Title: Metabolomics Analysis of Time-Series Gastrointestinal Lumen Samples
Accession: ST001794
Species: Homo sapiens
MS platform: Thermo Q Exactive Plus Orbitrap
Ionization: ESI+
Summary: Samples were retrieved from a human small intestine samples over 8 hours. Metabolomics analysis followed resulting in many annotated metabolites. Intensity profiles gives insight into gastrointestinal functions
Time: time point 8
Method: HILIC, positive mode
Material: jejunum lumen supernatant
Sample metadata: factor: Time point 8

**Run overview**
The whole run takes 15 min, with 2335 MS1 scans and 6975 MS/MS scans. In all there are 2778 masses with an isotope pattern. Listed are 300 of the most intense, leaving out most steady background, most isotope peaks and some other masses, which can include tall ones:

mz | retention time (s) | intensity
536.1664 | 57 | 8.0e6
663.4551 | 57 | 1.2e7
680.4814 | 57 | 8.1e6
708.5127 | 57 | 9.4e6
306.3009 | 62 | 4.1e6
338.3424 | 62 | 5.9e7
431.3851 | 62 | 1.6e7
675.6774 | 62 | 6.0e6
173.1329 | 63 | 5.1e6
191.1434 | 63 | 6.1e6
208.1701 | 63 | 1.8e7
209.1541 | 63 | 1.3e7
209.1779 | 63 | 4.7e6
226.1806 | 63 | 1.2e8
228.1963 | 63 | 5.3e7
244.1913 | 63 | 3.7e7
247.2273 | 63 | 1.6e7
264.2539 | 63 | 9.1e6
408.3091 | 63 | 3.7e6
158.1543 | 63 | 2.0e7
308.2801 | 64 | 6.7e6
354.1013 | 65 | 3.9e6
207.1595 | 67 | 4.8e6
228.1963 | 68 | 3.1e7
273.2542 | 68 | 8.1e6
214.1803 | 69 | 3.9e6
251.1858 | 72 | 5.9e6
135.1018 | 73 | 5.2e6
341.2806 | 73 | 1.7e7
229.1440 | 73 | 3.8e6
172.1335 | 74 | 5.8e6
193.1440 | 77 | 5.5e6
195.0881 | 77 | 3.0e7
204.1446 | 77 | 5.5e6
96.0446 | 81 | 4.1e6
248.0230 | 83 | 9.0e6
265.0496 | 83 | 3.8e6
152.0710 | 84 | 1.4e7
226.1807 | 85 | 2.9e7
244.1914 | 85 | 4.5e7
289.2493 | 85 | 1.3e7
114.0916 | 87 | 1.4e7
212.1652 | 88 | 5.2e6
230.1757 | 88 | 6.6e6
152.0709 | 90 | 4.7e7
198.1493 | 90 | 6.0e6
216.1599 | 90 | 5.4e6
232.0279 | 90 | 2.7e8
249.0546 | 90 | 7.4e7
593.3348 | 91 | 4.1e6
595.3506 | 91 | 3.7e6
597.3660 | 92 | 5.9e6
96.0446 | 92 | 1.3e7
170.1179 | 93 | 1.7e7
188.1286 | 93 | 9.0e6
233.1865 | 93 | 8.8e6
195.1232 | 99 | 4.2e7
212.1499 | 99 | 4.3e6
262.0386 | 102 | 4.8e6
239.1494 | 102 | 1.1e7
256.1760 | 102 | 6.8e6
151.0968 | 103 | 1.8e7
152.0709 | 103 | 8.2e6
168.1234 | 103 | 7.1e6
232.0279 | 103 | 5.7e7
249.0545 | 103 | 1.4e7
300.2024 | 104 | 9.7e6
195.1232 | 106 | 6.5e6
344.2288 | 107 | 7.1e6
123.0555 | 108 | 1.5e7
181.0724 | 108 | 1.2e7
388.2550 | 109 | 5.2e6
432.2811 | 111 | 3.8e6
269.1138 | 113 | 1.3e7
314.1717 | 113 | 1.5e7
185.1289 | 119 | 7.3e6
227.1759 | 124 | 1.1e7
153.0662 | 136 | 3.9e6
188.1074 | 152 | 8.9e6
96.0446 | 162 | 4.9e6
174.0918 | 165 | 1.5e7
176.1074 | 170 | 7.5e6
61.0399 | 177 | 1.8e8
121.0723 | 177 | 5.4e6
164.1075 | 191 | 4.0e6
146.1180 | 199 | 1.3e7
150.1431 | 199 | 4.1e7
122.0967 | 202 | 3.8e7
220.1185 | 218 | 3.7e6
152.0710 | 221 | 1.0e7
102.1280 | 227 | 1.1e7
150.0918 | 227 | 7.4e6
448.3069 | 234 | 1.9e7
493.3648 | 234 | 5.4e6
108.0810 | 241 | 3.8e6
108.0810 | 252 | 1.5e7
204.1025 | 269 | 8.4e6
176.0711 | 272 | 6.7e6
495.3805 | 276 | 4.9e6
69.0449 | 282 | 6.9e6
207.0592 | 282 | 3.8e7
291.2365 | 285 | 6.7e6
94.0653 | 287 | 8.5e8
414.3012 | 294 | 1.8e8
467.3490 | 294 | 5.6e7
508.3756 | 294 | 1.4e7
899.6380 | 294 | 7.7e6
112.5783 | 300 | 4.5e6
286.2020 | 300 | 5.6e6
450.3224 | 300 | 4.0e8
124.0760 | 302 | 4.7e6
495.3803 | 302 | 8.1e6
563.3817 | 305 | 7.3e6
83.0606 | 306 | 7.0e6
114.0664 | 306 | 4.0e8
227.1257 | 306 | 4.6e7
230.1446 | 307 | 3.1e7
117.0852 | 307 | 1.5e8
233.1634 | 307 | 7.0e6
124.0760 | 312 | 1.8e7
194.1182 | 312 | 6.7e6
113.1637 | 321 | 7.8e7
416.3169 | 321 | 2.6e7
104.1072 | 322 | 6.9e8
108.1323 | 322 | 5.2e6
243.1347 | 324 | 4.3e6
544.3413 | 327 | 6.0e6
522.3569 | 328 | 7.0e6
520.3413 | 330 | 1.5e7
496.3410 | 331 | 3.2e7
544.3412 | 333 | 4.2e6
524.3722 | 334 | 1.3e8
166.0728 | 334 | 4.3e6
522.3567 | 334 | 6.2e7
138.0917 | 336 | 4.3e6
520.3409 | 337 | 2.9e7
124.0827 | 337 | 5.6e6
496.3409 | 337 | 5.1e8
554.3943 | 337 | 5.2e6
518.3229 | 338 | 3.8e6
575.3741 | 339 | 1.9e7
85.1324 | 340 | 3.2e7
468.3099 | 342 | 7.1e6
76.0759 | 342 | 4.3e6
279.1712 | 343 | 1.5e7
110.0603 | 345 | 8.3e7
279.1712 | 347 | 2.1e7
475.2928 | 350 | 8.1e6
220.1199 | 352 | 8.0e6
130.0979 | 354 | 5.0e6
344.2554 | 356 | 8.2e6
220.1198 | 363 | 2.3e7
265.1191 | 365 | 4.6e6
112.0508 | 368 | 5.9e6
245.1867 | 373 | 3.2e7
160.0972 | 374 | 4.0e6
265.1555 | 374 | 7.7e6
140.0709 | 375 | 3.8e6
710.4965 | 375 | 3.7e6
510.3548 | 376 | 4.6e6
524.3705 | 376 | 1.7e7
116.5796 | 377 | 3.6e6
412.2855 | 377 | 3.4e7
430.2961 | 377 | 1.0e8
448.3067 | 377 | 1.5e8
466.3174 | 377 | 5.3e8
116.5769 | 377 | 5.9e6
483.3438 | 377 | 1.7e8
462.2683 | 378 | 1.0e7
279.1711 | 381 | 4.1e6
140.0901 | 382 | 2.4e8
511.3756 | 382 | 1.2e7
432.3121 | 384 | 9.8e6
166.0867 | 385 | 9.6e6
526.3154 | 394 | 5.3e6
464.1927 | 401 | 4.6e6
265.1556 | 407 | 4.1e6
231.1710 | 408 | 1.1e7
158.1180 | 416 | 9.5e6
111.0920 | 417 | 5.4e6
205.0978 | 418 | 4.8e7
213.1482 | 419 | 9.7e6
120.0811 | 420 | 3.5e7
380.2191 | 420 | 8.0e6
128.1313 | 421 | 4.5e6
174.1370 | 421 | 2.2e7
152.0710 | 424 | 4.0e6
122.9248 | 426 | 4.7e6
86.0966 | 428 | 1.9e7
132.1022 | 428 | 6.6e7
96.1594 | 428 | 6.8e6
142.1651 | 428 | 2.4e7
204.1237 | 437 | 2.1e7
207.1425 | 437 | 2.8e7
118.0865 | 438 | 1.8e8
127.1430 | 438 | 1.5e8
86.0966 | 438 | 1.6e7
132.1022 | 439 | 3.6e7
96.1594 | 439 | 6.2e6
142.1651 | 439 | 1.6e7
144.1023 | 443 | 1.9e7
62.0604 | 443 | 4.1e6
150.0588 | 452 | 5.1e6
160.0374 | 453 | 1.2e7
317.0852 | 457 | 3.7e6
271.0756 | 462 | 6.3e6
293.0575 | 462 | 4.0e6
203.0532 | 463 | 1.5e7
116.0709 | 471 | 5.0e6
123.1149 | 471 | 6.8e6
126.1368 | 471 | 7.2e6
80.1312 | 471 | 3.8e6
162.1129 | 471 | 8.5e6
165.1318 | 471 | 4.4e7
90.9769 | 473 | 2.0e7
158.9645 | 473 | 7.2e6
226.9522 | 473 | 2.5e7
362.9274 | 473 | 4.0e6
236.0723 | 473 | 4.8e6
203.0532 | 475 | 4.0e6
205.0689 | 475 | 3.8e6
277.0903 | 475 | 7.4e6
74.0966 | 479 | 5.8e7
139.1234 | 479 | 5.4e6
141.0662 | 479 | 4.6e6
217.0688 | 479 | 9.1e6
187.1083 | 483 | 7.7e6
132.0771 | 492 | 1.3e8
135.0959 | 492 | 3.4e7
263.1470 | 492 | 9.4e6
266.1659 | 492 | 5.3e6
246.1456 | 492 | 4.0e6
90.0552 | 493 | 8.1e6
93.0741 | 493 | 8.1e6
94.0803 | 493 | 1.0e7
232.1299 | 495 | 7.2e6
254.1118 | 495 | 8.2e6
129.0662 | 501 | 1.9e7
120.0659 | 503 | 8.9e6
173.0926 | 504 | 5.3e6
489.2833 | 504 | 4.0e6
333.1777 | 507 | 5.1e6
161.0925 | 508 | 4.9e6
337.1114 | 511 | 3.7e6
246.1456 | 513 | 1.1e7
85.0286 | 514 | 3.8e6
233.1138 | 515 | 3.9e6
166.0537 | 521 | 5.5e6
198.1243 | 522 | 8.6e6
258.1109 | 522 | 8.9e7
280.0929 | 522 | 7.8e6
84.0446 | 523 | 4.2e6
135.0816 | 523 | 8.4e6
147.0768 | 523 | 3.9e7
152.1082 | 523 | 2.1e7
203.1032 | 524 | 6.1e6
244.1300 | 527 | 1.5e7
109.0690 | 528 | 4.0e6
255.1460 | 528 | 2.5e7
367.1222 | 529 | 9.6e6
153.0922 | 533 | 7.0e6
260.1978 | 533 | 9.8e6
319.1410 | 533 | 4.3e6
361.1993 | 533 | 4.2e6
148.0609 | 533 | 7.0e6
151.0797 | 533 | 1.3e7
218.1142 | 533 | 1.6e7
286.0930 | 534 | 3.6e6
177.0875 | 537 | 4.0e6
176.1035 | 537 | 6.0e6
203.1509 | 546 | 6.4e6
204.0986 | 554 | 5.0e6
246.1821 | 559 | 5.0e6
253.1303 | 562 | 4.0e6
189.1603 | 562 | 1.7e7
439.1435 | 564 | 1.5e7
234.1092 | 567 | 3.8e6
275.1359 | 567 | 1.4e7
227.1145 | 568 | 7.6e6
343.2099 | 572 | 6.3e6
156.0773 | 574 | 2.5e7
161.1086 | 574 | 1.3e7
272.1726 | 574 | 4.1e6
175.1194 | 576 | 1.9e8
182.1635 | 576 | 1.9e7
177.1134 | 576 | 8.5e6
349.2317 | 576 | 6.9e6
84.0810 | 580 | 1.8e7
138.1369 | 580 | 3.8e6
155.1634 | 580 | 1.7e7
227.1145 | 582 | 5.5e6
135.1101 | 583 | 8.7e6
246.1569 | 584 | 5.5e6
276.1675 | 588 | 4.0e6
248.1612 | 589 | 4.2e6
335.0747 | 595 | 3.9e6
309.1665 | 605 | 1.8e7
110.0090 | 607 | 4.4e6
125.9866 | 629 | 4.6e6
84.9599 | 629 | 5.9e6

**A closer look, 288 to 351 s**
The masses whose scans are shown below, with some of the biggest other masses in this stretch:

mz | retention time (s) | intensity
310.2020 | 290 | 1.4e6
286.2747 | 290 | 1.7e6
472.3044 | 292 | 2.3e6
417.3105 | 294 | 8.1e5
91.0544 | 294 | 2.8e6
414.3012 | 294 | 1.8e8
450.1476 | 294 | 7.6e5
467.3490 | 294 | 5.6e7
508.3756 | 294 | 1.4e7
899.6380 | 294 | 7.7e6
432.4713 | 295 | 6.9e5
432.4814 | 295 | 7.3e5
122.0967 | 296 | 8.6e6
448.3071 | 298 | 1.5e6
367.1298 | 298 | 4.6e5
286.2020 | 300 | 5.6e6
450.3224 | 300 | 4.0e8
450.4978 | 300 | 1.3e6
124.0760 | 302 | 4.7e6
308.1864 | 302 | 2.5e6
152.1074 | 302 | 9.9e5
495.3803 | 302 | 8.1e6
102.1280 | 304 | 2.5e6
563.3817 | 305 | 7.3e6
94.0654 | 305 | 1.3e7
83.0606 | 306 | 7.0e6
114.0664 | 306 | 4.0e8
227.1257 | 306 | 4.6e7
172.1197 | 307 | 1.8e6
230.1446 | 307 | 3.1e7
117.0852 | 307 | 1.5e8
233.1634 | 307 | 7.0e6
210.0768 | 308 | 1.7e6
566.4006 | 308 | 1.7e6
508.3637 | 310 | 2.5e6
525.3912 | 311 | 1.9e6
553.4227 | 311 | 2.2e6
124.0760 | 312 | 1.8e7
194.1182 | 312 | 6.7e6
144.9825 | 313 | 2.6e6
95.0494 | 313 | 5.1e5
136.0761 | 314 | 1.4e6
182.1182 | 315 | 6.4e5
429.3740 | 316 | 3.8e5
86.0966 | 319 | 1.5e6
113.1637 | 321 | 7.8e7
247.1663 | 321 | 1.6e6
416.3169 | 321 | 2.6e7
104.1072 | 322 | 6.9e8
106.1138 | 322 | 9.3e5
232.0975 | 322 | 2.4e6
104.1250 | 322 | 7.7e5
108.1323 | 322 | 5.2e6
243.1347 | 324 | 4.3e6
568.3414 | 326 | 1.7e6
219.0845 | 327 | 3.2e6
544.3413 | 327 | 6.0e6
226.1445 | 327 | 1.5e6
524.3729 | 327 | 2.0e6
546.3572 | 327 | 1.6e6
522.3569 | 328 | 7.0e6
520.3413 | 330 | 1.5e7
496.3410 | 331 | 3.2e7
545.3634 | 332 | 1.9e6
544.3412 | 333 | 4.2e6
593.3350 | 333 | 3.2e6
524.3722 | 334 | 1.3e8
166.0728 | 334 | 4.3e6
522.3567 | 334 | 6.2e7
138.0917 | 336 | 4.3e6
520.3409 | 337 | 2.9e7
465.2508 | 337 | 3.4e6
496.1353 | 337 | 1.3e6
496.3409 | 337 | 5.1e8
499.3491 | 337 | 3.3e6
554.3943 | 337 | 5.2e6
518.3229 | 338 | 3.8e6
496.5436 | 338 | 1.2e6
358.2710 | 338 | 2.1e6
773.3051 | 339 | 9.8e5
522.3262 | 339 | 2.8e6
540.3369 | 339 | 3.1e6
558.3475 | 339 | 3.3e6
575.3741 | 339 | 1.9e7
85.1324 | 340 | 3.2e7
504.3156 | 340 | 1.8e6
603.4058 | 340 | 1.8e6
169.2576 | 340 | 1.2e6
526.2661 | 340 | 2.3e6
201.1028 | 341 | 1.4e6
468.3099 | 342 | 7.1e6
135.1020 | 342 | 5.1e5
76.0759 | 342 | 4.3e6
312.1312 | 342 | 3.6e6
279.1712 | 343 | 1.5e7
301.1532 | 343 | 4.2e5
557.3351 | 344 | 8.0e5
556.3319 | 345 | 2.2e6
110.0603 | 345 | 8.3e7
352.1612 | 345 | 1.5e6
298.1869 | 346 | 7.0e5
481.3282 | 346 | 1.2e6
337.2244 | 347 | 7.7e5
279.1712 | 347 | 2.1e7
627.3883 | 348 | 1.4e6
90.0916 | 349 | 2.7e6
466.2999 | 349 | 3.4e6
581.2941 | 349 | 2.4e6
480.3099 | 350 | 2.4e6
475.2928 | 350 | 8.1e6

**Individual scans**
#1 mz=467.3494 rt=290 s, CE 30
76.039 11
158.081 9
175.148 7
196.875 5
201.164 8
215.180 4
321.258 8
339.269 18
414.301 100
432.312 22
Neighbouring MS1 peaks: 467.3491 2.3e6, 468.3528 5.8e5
Tentative: Glycoursodeoxycholic acid (C26H43NO5, [M+NH4]+), CC(CCC(=O)NCC(=O)O)C1CCC2C3C(O)CC4CC(O)CCC4(C)C3CCC12C, or a close isomer. (Lipids and lipid-like molecules > Steroids and steroid derivatives).
Peak formulas, by exact mass: 76.039 = C2H6NO2+; 158.081 = C7H12NO3+; 175.148 = C13H19+; 201.164 = C15H21+; 215.180 = C16H23+; 321.258 = C24H33+; 339.269 = C24H35O+; 414.301 = C26H40NO3+; 432.312 = C26H42NO4+

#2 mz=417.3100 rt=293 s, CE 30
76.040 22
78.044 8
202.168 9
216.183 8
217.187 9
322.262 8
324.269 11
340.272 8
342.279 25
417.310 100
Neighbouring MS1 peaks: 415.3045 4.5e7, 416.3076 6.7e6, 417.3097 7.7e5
Small ions: 76.040 C2H6NO2+. Formula: undetermined. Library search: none.

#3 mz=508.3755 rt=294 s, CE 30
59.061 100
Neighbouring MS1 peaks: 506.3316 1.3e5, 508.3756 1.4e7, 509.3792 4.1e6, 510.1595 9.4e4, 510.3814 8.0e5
Composition C28H50N3O5+; not identified further. This ion alone may not settle the call.
Peak formulas, by exact mass: 59.061 = C2H7N2+

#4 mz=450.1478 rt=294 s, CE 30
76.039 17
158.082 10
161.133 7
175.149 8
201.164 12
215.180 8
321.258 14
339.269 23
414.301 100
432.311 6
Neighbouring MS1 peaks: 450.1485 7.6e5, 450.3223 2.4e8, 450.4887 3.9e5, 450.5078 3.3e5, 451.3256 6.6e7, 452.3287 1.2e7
Small ions: 161.133 C12H17+, 158.082 C7H12NO3+, 76.039 C2H6NO2+. Formula: undetermined. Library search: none. The spectrum may be mixed.

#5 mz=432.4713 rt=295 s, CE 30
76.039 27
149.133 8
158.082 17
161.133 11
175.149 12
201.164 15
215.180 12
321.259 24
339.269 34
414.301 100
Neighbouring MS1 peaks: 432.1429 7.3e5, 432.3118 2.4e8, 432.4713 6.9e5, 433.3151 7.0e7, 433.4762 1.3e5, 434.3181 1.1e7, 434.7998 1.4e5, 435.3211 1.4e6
Small ions: 161.133 C12H17+, 158.082 C7H12NO3+, 149.133 C11H17+, 76.039 C2H6NO2+. Formula: undetermined. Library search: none. The spectrum may be mixed.

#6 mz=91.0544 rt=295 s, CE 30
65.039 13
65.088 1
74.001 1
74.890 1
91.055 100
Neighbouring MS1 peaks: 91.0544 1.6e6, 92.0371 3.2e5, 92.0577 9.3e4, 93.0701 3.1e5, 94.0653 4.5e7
Composition C7H7+; not identified further. This scan alone may not settle the call.
Peak formulas, by exact mass: 65.039 = C5H5+; 91.055 = C7H7+ (precursor)

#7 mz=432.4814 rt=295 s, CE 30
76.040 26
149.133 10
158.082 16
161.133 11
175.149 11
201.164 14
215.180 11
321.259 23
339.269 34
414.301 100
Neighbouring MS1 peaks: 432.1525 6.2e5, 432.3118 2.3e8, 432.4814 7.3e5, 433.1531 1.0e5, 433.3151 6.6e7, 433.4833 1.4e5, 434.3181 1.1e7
Small ions: 161.133 C12H17+, 158.082 C7H12NO3+, 149.133 C11H17+, 76.040 C2H6NO2+. Formula: undetermined. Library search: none. The spectrum may be mixed.

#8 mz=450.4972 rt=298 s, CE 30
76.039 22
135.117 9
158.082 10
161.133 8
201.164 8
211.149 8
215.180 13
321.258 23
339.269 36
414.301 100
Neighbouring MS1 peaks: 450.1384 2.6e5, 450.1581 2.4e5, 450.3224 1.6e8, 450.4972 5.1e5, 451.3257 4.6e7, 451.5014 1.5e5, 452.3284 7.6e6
Small ions: 161.133 C12H17+, 158.082 C7H12NO3+, 135.117 C10H15+, 76.039 C2H6NO2+. Formula: undetermined. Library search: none. The spectrum may be mixed.

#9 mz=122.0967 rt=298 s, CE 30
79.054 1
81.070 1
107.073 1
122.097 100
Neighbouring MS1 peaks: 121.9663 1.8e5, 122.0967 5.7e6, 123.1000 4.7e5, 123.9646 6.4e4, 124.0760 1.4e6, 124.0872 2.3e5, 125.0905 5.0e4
Composition C8H12N+; not identified further. Class: Pyridines and derivatives.
Peak formulas, by exact mass: 79.054 = C6H7+; 81.070 = C6H9+; 107.073 = C7H9N+•; 122.097 = C8H12N+ (precursor)

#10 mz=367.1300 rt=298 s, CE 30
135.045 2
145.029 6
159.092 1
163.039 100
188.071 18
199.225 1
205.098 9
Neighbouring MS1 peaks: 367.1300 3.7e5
[M+H]+ of C20H18N2O5, probably N-Caffeoyltryptophan, O=C(C=Cc1ccc(O)c(O)c1)NC(Cc1c[nH]c2ccccc12)C(=O)O. Class: Carboxylic acids and derivatives.
Peak formulas, by exact mass: 145.029 = C9H5O2+; 163.039 = C9H7O3+ caffeoyl acylium; 188.071 = C11H10NO2+ (piece *C(Cc1c[nH]c2ccccc12)C(=O)O); 205.098 = C11H13N2O2+ (piece *NC(Cc1c[nH]c2ccccc12)C(=O)O)
Chance of each structure for C20H18N2O5 [M+H]+: 77% N-Caffeoyltryptophan, O=C(C=Cc1ccc(O)c(O)c1)NC(Cc1c[nH]c2ccccc12)C(=O)O; 3% NC(Cc1c[nH]c2ccccc12)C(=O)OC(=O)C=Cc1ccc(O)c(O)c1; 20% something else

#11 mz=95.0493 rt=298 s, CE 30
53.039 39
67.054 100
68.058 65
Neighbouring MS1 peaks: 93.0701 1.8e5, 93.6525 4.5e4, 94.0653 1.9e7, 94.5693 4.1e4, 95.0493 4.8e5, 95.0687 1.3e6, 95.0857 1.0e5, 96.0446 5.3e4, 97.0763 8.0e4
Composition C6H7O+; not identified further.
Peak formulas, by exact mass: 53.039 = C4H5+; 67.054 = C5H7+
Chance of each structure for C6H6O [M+H]+: 7% bicyclo[3.1.0]hex-1(5)-en-6-one, O=c1c2c1CCC2; 3% 2-methyltricyclo[1.1.0.02,4]butane-1-carbaldehyde, CC12C3C1C32C=O; 90% something else

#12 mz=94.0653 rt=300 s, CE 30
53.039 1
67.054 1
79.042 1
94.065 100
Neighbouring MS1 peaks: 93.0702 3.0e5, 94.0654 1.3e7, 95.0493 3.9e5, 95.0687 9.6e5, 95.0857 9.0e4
Composition C6H8N+; not identified further. Class: Pyridines and derivatives.
Peak formulas, by exact mass: 53.039 = C4H5+; 67.054 = C5H7+; 79.042 = C5H5N+•; 94.065 = C6H8N+ (precursor)

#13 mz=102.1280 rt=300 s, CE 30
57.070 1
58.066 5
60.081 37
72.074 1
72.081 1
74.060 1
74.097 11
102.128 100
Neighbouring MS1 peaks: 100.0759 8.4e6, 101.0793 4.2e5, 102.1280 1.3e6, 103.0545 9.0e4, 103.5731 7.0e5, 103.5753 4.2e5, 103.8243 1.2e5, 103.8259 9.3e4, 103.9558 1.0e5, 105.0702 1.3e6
Composition C6H16N+; not identified further. Class: Organonitrogen compounds.
Peak formulas, by exact mass: 58.066 = C3H8N+; 60.081 = C3H10N+; 74.097 = C4H12N+; 102.128 = C6H16N+ (precursor)

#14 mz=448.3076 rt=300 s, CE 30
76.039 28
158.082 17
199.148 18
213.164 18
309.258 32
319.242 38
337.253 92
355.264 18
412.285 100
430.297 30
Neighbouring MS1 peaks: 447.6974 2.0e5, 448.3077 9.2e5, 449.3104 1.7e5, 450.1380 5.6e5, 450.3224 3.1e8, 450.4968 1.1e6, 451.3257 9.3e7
Composition C26H42NO5+; not identified further. Class: Steroids and steroid derivatives.
Peak formulas, by exact mass: 76.039 = C2H6NO2+; 158.082 = C7H12NO3+; 199.148 = C15H19+; 213.164 = C16H21+; 309.258 = C23H33+; 319.242 = C24H31+; 337.253 = C24H33O+; 355.264 = C24H35O2+; 412.285 = C26H38NO3+; 430.297 = C26H40NO4+

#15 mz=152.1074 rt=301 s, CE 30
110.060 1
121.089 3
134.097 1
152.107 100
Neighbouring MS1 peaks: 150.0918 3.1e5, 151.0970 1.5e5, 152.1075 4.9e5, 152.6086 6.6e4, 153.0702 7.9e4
Likely formula C9H13NO ([M+H]+, ion C9H14NO+). Class: Pyridines and derivatives.
Peak formulas, by exact mass: 110.060 = C6H8NO+; 121.089 = C8H11N+•; 134.097 = C9H12N+; 152.107 = C9H14NO+ (precursor)

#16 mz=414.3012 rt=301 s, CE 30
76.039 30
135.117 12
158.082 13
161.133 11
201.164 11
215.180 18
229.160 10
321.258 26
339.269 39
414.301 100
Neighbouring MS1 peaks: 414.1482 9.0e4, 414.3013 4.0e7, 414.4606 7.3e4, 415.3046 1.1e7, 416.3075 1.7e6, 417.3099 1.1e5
Comes out with scan 1, and together they fit one molecule, C26H43NO5, as [M+NH4]+ there and [M+H-2H2O]+ here. The ion is then C26H40NO3+.
Peak formulas, by exact mass: 76.039 = C2H6NO2+; 135.117 = C10H15+; 158.082 = C7H12NO3+; 161.133 = C12H17+; 201.164 = C15H21+; 215.180 = C16H23+; 229.160 = C16H21O+; 321.258 = C24H33+; 339.269 = C24H35O+; 414.301 = C26H40NO3+ (precursor)

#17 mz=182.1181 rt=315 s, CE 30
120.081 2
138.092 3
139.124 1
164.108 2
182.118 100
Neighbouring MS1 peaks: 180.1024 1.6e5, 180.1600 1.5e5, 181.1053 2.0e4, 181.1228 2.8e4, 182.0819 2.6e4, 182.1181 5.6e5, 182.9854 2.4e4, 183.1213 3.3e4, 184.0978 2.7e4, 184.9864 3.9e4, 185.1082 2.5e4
[M+H]+ of C10H15NO2; best candidate, uncertain: N-Phenyldiethanolamine, OCCN(CCO)c1ccccc1.
Peak formulas, by exact mass: 120.081 = C8H10N+; 138.092 = C8H12NO+; 164.108 = C10H14NO+; 182.118 = C10H16NO2+ (precursor)
Chance of each structure for C10H15NO2 [M+H]+: 59% N-Phenyldiethanolamine, OCCN(CCO)c1ccccc1; 41% something else

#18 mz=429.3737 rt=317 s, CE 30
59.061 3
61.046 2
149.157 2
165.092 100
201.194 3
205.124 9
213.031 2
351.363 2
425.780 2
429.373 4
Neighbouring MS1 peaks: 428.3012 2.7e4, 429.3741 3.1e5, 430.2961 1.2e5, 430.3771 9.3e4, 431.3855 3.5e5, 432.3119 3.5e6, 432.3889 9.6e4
Ion formula probably C29H49O2+.
Peak formulas, by exact mass: 165.092 = C10H13O2+; 205.124 = C13H17O2+; 429.373 = C29H49O2+ (precursor)
Chance of each structure for C29H48O2 [M+H]+: 26% Cc1c(C)c2c(c(C)c1O)CCC(C)(C=CCC(C)CCCC(C)CCCC(C)C)O2; 3% C=C(C)C(CCC(C)CCCC(C)C)CCC1(C)CCc2c(C)c(O)c(C)c(C)c2O1; 3% Cc1c(C)c2c(c(C)c1O)CCC(C)(CCCC(C)CCCC(C)CCC1CC1C)O2; 68% something else

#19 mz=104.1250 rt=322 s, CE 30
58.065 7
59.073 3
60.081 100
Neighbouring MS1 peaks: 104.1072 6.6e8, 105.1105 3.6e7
Ion formula probably C6H16N+. What was isolated is the M+2 isotope of that ion. The spectrum may be mixed.

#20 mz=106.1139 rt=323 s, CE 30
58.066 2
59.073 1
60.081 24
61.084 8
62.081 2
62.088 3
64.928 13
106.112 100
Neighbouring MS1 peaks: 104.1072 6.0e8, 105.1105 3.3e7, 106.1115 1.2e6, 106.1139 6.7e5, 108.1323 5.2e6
Composition C5H14NO+; not identified further. What was isolated is the M+2 isotope of that ion.

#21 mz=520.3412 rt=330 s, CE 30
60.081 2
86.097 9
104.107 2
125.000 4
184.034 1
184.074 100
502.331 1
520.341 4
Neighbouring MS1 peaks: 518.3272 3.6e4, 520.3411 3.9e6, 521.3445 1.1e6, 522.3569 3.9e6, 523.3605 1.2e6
Likely formula C26H50NO7P ([M+H]+, ion C26H51NO7P+). Class: Glycerophospholipids.
Peak formulas, by exact mass: 86.097 = C5H12N+; 184.074 = C5H15NO4P+; 520.341 = C26H51NO7P+ (precursor)

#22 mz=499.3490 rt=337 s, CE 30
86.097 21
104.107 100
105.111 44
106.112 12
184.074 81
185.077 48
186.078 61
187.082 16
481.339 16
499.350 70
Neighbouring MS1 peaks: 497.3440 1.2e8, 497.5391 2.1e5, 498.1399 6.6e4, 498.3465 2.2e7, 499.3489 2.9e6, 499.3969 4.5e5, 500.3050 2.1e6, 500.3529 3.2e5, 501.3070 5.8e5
Mass differences fit H2O to 481.339. Small ions: 104.107 C5H14NO+, 86.097 C5H12N+. Commonly read as 104.107 (choline), though other structures fit. Formula: undetermined. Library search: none.

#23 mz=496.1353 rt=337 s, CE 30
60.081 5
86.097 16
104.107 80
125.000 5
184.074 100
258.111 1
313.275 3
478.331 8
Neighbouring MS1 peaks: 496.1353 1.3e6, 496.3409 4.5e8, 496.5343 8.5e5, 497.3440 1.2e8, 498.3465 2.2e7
Small ions: 104.107 C5H14NO+, 86.097 C5H12N+, 60.081 C3H10N+. Commonly read as 104.107 (choline), though other structures fit. Ranked ion formulas (unconfirmed): C20H28NNaO10P+, score 0.32; C15H32NO13P2+, score 0.27. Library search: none. The spectrum may be mixed.

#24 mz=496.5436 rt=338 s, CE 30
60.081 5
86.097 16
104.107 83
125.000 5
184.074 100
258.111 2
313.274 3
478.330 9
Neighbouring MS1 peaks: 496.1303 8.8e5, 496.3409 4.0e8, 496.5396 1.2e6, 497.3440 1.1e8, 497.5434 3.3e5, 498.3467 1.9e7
Small ions: 104.107 C5H14NO+, 86.097 C5H12N+, 60.081 C3H10N+. Commonly read as 104.107 (choline), though other structures fit. Formula: undetermined. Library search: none. The spectrum may be mixed.

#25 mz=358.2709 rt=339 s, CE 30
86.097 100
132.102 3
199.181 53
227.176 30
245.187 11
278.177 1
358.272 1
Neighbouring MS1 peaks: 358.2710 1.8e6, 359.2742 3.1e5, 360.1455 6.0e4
Likely formula C18H35N3O4 ([M+H]+, ion C18H36N3O4+).
Peak formulas, by exact mass: 86.097 = C5H12N+; 199.181 = C11H23N2O+; 227.176 = C12H23N2O2+; 245.187 = C12H25N2O3+; 358.272 = C18H36N3O4+ (precursor)
Chance of each structure for C18H35N3O4 [M+H]+: 15% Leu-leu-leu, CC(C)CC(N)C(=O)NC(CC(C)C)C(=O)NC(CC(C)C)C(=O)O; 4% Ile-Ile-Ile, CCC(C)C(N)C(=O)NC(C(=O)NC(C(=O)O)C(C)CC)C(C)CC; 81% something else

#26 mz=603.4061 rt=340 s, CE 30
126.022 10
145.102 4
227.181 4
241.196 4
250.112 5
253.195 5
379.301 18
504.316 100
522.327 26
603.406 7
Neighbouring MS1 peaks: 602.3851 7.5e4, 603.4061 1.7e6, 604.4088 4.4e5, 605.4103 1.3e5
Ion formula probably C31H59N2O7S+.
Peak formulas, by exact mass: 126.022 = C2H8NO3S+; 145.102 = C11H13+; 250.112 = C10H20NO4S+; 253.195 = C19H25+; 379.301 = C19H43N2O3S+; 504.316 = C29H46NO4S+; 522.327 = C29H48NO5S+; 603.406 = C31H59N2O7S+ (precursor)

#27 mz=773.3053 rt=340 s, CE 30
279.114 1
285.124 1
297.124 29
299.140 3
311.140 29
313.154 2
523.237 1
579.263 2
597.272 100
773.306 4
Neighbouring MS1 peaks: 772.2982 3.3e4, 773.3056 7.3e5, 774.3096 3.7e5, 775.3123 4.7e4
Likely formula C40H44N4O12 ([M+H]+, ion C40H45N4O12+). Class: Tetrapyrroles and derivatives.
Peak formulas, by exact mass: 297.124 = C17H17N2O3+; 311.140 = C18H19N2O3+; 597.272 = C34H37N4O6+; 773.306 = C40H45N4O12+ (precursor)
Chance of each structure for C40H44N4O12 [M+H]+: 7% C=CC1=C(C)C(C=c2[nH]c(=Cc3[nH]c(C=C4NC(=O)C(C)=C4C=C)c(C)c3CCC(=O)OC3OC(C(=O)O)C(O)C(O)C3O)c(CCC(=O)OC)c2C)=NC1=O (in silico); 4% C=CC1=C(C)C(=Cc2[nH]c(C=c3[nH]c(=CC4=NC(=O)C(C)=C4C=C)c(C)c3CCC(=O)OC)c(CCC(=O)OC3OC(C(=O)O)C(O)C(O)C3O)c2C)NC1=O (in silico); 89% something else

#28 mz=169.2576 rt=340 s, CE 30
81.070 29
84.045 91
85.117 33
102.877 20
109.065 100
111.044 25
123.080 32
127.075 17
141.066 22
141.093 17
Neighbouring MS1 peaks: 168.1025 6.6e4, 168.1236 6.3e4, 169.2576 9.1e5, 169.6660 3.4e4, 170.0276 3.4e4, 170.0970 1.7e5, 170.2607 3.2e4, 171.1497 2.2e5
Formula: undetermined. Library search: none.

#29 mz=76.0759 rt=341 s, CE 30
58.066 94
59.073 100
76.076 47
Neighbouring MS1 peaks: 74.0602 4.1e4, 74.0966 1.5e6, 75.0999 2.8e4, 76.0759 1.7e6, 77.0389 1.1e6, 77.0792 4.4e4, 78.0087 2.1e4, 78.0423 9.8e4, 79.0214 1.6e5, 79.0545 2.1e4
[M+H]+ of C3H9NO: Trimethylamine N-oxide, C[N+](C)(C)[O-]. Class: Organonitrogen compounds.
Peak formulas, by exact mass: 58.066 = C3H8N+; 76.076 = C3H10NO+ (precursor)
Chance of each structure for C3H9NO [M+H]+: 90% Trimethylamine N-oxide, C[N+](C)(C)[O-]; 10% something else

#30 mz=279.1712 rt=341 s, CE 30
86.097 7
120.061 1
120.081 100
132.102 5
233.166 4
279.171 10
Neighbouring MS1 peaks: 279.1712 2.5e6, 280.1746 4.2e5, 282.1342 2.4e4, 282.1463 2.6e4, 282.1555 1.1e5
[M+H]+ of C15H22N2O3; a weak lead is H-Phe-Leu-OH, CC(C)CC(NC(=O)C(N)Cc1ccccc1)C(=O)O or something close to it. Class: Carboxylic acids and derivatives.
Peak formulas, by exact mass: 86.097 = C5H12N+; 120.081 = C8H10N+; 132.102 = C6H14NO2+; 279.171 = C15H23N2O3+ (precursor)

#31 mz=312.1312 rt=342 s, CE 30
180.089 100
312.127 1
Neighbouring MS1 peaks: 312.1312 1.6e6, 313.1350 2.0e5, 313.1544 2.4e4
Composition C12H18N5O5+; not identified further. This scan alone may not settle the call.
Peak formulas, by exact mass: 180.089 = C7H10N5O+
Chance of each structure for C12H17N5O5 [M+H]+: 13% N2,N2-Dimethylguanosine, CN(C)c1nc2c(ncn2C2OC(CO)C(O)C2O)c(=O)[nH]1; 87% something else

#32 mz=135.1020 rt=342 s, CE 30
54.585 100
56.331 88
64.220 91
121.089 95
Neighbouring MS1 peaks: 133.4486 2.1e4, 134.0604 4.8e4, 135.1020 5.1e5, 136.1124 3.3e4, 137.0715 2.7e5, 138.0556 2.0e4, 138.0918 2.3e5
Composition C6H15O3+; not identified further. This scan alone may not settle the call. Much of the strong signal is not assigned to this ion.

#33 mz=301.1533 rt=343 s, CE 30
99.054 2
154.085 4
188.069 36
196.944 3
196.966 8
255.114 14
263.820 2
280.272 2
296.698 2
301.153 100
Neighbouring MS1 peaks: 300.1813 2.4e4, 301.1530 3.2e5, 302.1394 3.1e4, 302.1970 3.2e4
Comes out with scan 30, and together they fit one molecule, C15H22N2O3, as [M+H]+ there and [M+Na]+ here. The ion is then C15H22N2NaO3+.
Peak formulas, by exact mass: 99.054 = C2H8N2NaO+; 154.085 = C6H13NNaO2+; 188.069 = C9H11NNaO2+; 301.153 = C15H22N2NaO3+ (precursor)
Chance of each structure for C15H22N2O3 [M+Na]+: 11% H-Phe-Leu-OH, CC(C)CC(NC(=O)C(N)Cc1ccccc1)C(=O)O; 4% santacruzamate A, CCOC(=O)NCCCC(=O)NCCc1ccccc1; 85% something else

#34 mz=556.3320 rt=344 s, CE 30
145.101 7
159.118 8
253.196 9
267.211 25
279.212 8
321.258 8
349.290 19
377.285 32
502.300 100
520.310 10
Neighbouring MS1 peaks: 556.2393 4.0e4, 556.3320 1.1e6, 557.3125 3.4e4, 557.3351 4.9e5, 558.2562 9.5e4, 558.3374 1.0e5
Likely formula C29H49NO7S ([M+H]+, ion C29H50NO7S+). Class: Steroids and steroid derivatives.
Peak formulas, by exact mass: 145.101 = C11H13+; 159.118 = C12H15+; 253.196 = C19H25+; 267.211 = C20H27+; 279.212 = C21H27+; 349.290 = C26H37+; 377.285 = C27H37O+; 502.300 = C29H44NO4S+; 520.310 = C29H46NO5S+

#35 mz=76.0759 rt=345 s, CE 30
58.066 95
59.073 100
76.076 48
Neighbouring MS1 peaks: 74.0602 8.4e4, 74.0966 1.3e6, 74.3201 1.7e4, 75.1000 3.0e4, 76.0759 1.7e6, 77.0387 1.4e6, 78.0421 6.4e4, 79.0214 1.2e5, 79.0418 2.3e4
[M+H]+ of C3H9NO: Trimethylamine N-oxide, C[N+](C)(C)[O-]. Class: Organonitrogen compounds.
Peak formulas, by exact mass: 58.066 = C3H8N+; 76.076 = C3H10NO+ (precursor)
Chance of each structure for C3H9NO [M+H]+: 90% Trimethylamine N-oxide, C[N+](C)(C)[O-]; 10% something else

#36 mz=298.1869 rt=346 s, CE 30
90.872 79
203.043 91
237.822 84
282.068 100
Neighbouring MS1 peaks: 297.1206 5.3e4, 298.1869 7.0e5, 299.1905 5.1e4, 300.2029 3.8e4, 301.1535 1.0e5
Ion formula probably C12H28NO7+. This scan alone may not settle the call. Much of the strong signal is not assigned to this ion.

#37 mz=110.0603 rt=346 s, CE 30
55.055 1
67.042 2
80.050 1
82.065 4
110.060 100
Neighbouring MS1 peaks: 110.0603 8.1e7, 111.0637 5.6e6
Likely formula C6H7NO ([M+H]+, ion C6H8NO+).
Peak formulas, by exact mass: 55.055 = C4H7+; 80.050 = C5H6N+; 82.065 = C5H8N+; 110.060 = C6H8NO+ (precursor)
Chance of each structure for C6H7NO [M+H]+: 25% Cn1cccc1C=O; 10% 3-Hydroxy-2-methylpyridine, Cc1ncccc1O; 3% 6-Methyl-3-hydroxypyridine, Cc1ccc(O)cn1; 62% something else

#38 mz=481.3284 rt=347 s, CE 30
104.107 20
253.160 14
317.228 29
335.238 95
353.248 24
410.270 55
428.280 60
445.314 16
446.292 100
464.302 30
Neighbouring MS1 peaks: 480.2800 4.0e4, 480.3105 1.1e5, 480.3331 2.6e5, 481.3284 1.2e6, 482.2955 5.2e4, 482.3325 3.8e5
[M+NH4]+ of C26H41NO6; best candidate, uncertain: 7-oxo-glycodeoxycholate, CC(CCC(=O)NCC(=O)O)C1CCC2C3C(=O)CC4CC(O)CCC4(C)C3CC(O)C12C. Class: Steroids and steroid derivatives.
Peak formulas, by exact mass: 104.107 = C5H14NO+; 253.160 = C18H21O+; 317.228 = C24H29+; 335.238 = C24H31O+; 353.248 = C24H33O2+; 410.270 = C26H36NO3+; 428.280 = C26H38NO4+; 446.292 = C26H40NO5+; 464.302 = C26H42NO6+
Chance of each structure for C26H41NO6 [M+NH4]+: 59% 7-oxo-glycodeoxycholate, CC(CCC(=O)NCC(=O)O)C1CCC2C3C(=O)CC4CC(O)CCC4(C)C3CC(O)C12C; 41% something else

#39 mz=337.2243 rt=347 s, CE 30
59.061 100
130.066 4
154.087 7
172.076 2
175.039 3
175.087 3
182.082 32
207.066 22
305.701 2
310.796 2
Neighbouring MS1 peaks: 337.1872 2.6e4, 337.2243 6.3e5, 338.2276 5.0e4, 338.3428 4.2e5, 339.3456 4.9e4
Ranked ion formulas (unconfirmed): C17H29N4O3+, score 0.88. The first would be C17H28N4O3 as [M+H]+. If C17H29N4O3+: peaks explained: 182.082 C9H12NO3+, 154.087 C8H12NO2+, 130.066 C9H8N+, 59.061 C2H7N2+. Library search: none.

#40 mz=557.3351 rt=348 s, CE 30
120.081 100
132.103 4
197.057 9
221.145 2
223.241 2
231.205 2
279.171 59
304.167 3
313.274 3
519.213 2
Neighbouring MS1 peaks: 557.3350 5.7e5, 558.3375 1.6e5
Composition C29H50NO7S+; not identified further. Class: Steroids and steroid derivatives. What was isolated is the M+1 isotope of that ion.

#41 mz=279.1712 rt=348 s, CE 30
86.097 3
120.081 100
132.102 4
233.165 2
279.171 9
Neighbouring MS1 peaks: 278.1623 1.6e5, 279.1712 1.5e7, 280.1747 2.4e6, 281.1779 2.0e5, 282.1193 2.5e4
[M+H]+ of C15H22N2O3; a weak lead is H-Phe-Leu-OH, CC(C)CC(NC(=O)C(N)Cc1ccccc1)C(=O)O or something close to it. Class: Carboxylic acids and derivatives.
Peak formulas, by exact mass: 120.081 = C8H10N+; 279.171 = C15H23N2O3+ (precursor)

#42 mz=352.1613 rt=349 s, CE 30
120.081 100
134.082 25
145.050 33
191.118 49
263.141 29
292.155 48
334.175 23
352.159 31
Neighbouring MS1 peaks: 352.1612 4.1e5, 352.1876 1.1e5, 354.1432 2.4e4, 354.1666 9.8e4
Composition C14H26NO9+; not identified further. This scan alone may not settle the call.
Peak formulas, by exact mass: 120.081 = C8H10N+; 134.082 = C5H12NO3+; 145.050 = C6H9O4+; 352.159 = C14H26NO9+ (precursor)

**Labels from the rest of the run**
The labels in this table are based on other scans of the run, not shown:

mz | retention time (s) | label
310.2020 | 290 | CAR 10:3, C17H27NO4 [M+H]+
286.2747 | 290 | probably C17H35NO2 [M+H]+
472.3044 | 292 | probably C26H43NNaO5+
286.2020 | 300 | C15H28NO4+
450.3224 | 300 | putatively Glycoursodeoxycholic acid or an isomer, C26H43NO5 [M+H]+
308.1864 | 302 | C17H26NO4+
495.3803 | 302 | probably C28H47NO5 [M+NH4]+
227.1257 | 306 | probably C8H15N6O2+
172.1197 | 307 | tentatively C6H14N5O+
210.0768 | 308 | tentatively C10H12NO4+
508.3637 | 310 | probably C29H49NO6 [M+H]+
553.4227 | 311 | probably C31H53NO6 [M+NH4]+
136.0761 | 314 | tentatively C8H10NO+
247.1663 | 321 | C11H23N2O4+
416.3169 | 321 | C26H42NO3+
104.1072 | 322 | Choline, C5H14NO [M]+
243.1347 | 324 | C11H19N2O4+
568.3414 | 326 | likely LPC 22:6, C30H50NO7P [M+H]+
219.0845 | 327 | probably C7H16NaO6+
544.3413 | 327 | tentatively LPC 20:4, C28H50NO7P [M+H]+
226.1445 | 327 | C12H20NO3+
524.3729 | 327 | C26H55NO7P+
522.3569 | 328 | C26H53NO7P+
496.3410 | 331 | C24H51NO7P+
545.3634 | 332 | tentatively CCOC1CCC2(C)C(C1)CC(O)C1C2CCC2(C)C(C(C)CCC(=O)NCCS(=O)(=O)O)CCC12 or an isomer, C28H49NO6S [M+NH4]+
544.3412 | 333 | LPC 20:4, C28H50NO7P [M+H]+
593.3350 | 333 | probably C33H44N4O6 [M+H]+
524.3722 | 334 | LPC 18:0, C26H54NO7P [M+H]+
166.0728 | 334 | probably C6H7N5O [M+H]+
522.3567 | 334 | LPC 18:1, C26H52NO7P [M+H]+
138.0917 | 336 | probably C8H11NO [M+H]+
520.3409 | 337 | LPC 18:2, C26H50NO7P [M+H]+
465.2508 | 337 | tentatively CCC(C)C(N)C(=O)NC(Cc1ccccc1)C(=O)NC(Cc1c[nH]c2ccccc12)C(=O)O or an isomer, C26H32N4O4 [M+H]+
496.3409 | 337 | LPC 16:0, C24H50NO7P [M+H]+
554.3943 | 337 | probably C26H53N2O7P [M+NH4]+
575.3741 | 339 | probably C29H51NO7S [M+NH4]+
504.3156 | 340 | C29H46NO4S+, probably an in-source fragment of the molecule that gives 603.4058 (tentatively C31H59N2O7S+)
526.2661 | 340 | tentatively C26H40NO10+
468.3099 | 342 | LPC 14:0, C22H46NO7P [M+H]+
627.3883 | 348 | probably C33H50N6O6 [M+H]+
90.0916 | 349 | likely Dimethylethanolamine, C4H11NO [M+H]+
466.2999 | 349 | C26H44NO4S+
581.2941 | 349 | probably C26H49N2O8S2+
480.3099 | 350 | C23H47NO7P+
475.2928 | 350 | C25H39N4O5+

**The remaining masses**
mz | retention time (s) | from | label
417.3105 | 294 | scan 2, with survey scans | probably an isotope peak of 414.3012
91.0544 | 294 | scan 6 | probably C7H7+
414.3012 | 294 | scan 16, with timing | probably [M+H-2H2O]+ of the molecule that gives 467.3490 (tentatively Glycoursodeoxycholic acid or an isomer)
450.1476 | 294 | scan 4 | unknown
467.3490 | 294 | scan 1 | tentatively Glycoursodeoxycholic acid or an isomer, C26H43NO5 [M+NH4]+
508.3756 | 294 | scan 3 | probably C28H50N3O5+
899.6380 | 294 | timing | probably [2M+H]+ of the molecule that gives 467.3490 (tentatively Glycoursodeoxycholic acid or an isomer)
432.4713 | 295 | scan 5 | unknown
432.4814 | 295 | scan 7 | unknown
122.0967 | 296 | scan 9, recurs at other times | C8H12N+ (perhaps background, or a peak's tail)
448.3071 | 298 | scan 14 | C26H42NO5+
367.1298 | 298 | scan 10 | likely N-Caffeoyltryptophan, C20H18N2O5 [M+H]+
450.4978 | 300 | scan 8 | unknown
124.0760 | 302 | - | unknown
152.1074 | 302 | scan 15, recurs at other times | probably C9H13NO [M+H]+ (perhaps background, or a peak's tail)
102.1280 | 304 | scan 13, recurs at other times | C6H16N+ (perhaps background, or a peak's tail)
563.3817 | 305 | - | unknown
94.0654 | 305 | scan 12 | C6H8N+
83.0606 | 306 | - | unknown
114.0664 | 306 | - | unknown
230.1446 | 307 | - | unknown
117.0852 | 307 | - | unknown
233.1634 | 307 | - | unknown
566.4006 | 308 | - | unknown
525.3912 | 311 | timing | probably [M+NH4]+ of the molecule that gives 508.3637 (C29H49NO6)
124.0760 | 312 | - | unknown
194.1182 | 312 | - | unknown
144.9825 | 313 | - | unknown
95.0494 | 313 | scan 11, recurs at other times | C6H7O+ (perhaps background, or a peak's tail)
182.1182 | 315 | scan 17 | tentatively N-Phenyldiethanolamine, C10H15NO2 [M+H]+, usually a lab contaminant
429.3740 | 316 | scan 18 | tentatively C29H49O2+
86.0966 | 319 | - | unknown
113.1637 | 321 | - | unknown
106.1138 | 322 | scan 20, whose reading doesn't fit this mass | unknown
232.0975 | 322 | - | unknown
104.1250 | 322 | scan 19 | perhaps an isotope peak of C6H16N+
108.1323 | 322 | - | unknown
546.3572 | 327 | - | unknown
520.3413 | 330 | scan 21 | probably C26H50NO7P [M+H]+
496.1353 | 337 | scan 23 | unknown
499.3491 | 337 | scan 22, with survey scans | probably an isotope peak of 496.3409
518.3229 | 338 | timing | probably [M+Na]+ of the molecule that gives 496.3409 (LPC 16:0)
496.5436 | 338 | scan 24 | unknown
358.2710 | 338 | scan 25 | probably C18H35N3O4 [M+H]+
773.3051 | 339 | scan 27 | probably C40H44N4O12 [M+H]+
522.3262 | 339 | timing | probably [M+H-2H2O]+ of the molecule that gives 575.3741 (C29H51NO7S)
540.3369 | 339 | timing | probably [M+H-H2O]+ of the molecule that gives 575.3741 (C29H51NO7S)
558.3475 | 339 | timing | probably [M+H]+ of the molecule that gives 575.3741 (C29H51NO7S)
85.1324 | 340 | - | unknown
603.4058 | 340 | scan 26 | tentatively C31H59N2O7S+
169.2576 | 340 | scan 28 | unknown
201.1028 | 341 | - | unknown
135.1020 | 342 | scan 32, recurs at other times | probably C6H15O3+ (the spectrum may be mixed) (perhaps background, or a peak's tail)
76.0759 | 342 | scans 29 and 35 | Trimethylamine N-oxide, C3H9NO [M+H]+
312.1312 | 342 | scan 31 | probably C12H18N5O5+
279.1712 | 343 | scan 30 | tentatively H-Phe-Leu-OH or an isomer, C15H22N2O3 [M+H]+
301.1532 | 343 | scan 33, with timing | probably [M+Na]+ of the molecule that gives 279.1712 (tentatively H-Phe-Leu-OH or an isomer)
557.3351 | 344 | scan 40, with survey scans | probably an isotope peak of 556.3319
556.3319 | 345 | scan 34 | probably C29H49NO7S [M+H]+
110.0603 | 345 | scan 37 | probably C6H7NO [M+H]+
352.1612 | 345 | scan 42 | probably C14H26NO9+
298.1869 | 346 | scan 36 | tentatively C12H28NO7+ (the spectrum may be mixed)
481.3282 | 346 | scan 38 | tentatively 7-oxo-glycodeoxycholate, C26H41NO6 [M+NH4]+
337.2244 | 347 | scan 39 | unknown
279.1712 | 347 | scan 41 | tentatively H-Phe-Leu-OH or an isomer, C15H22N2O3 [M+H]+

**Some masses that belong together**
- At 294 s, 3 masses probably come from one molecule, tentatively Glycoursodeoxycholic acid or an isomer (C26H43NO5): 467.3490 [M+NH4]+, 414.3012 [M+H-2H2O]+ and 899.6380 [2M+H]+.
- At 310 s, 2 masses probably come from one molecule, C29H49NO6: 508.3637 [M+H]+ and 525.3912 [M+NH4]+.
- At 337 s, 2 masses probably come from one molecule, LPC 16:0 (C24H50NO7P): 496.3409 [M+H]+ and 518.3229 [M+Na]+.
- At 339 s, 4 masses probably come from one molecule, C29H51NO7S: 575.3741 [M+NH4]+, 558.3475 [M+H]+, 540.3369 [M+H-H2O]+ and 522.3262 [M+H-2H2O]+.
- At 343 s, 2 masses probably come from one molecule, tentatively H-Phe-Leu-OH or an isomer (C15H22N2O3): 279.1712 [M+H]+ and 301.1532 [M+Na]+.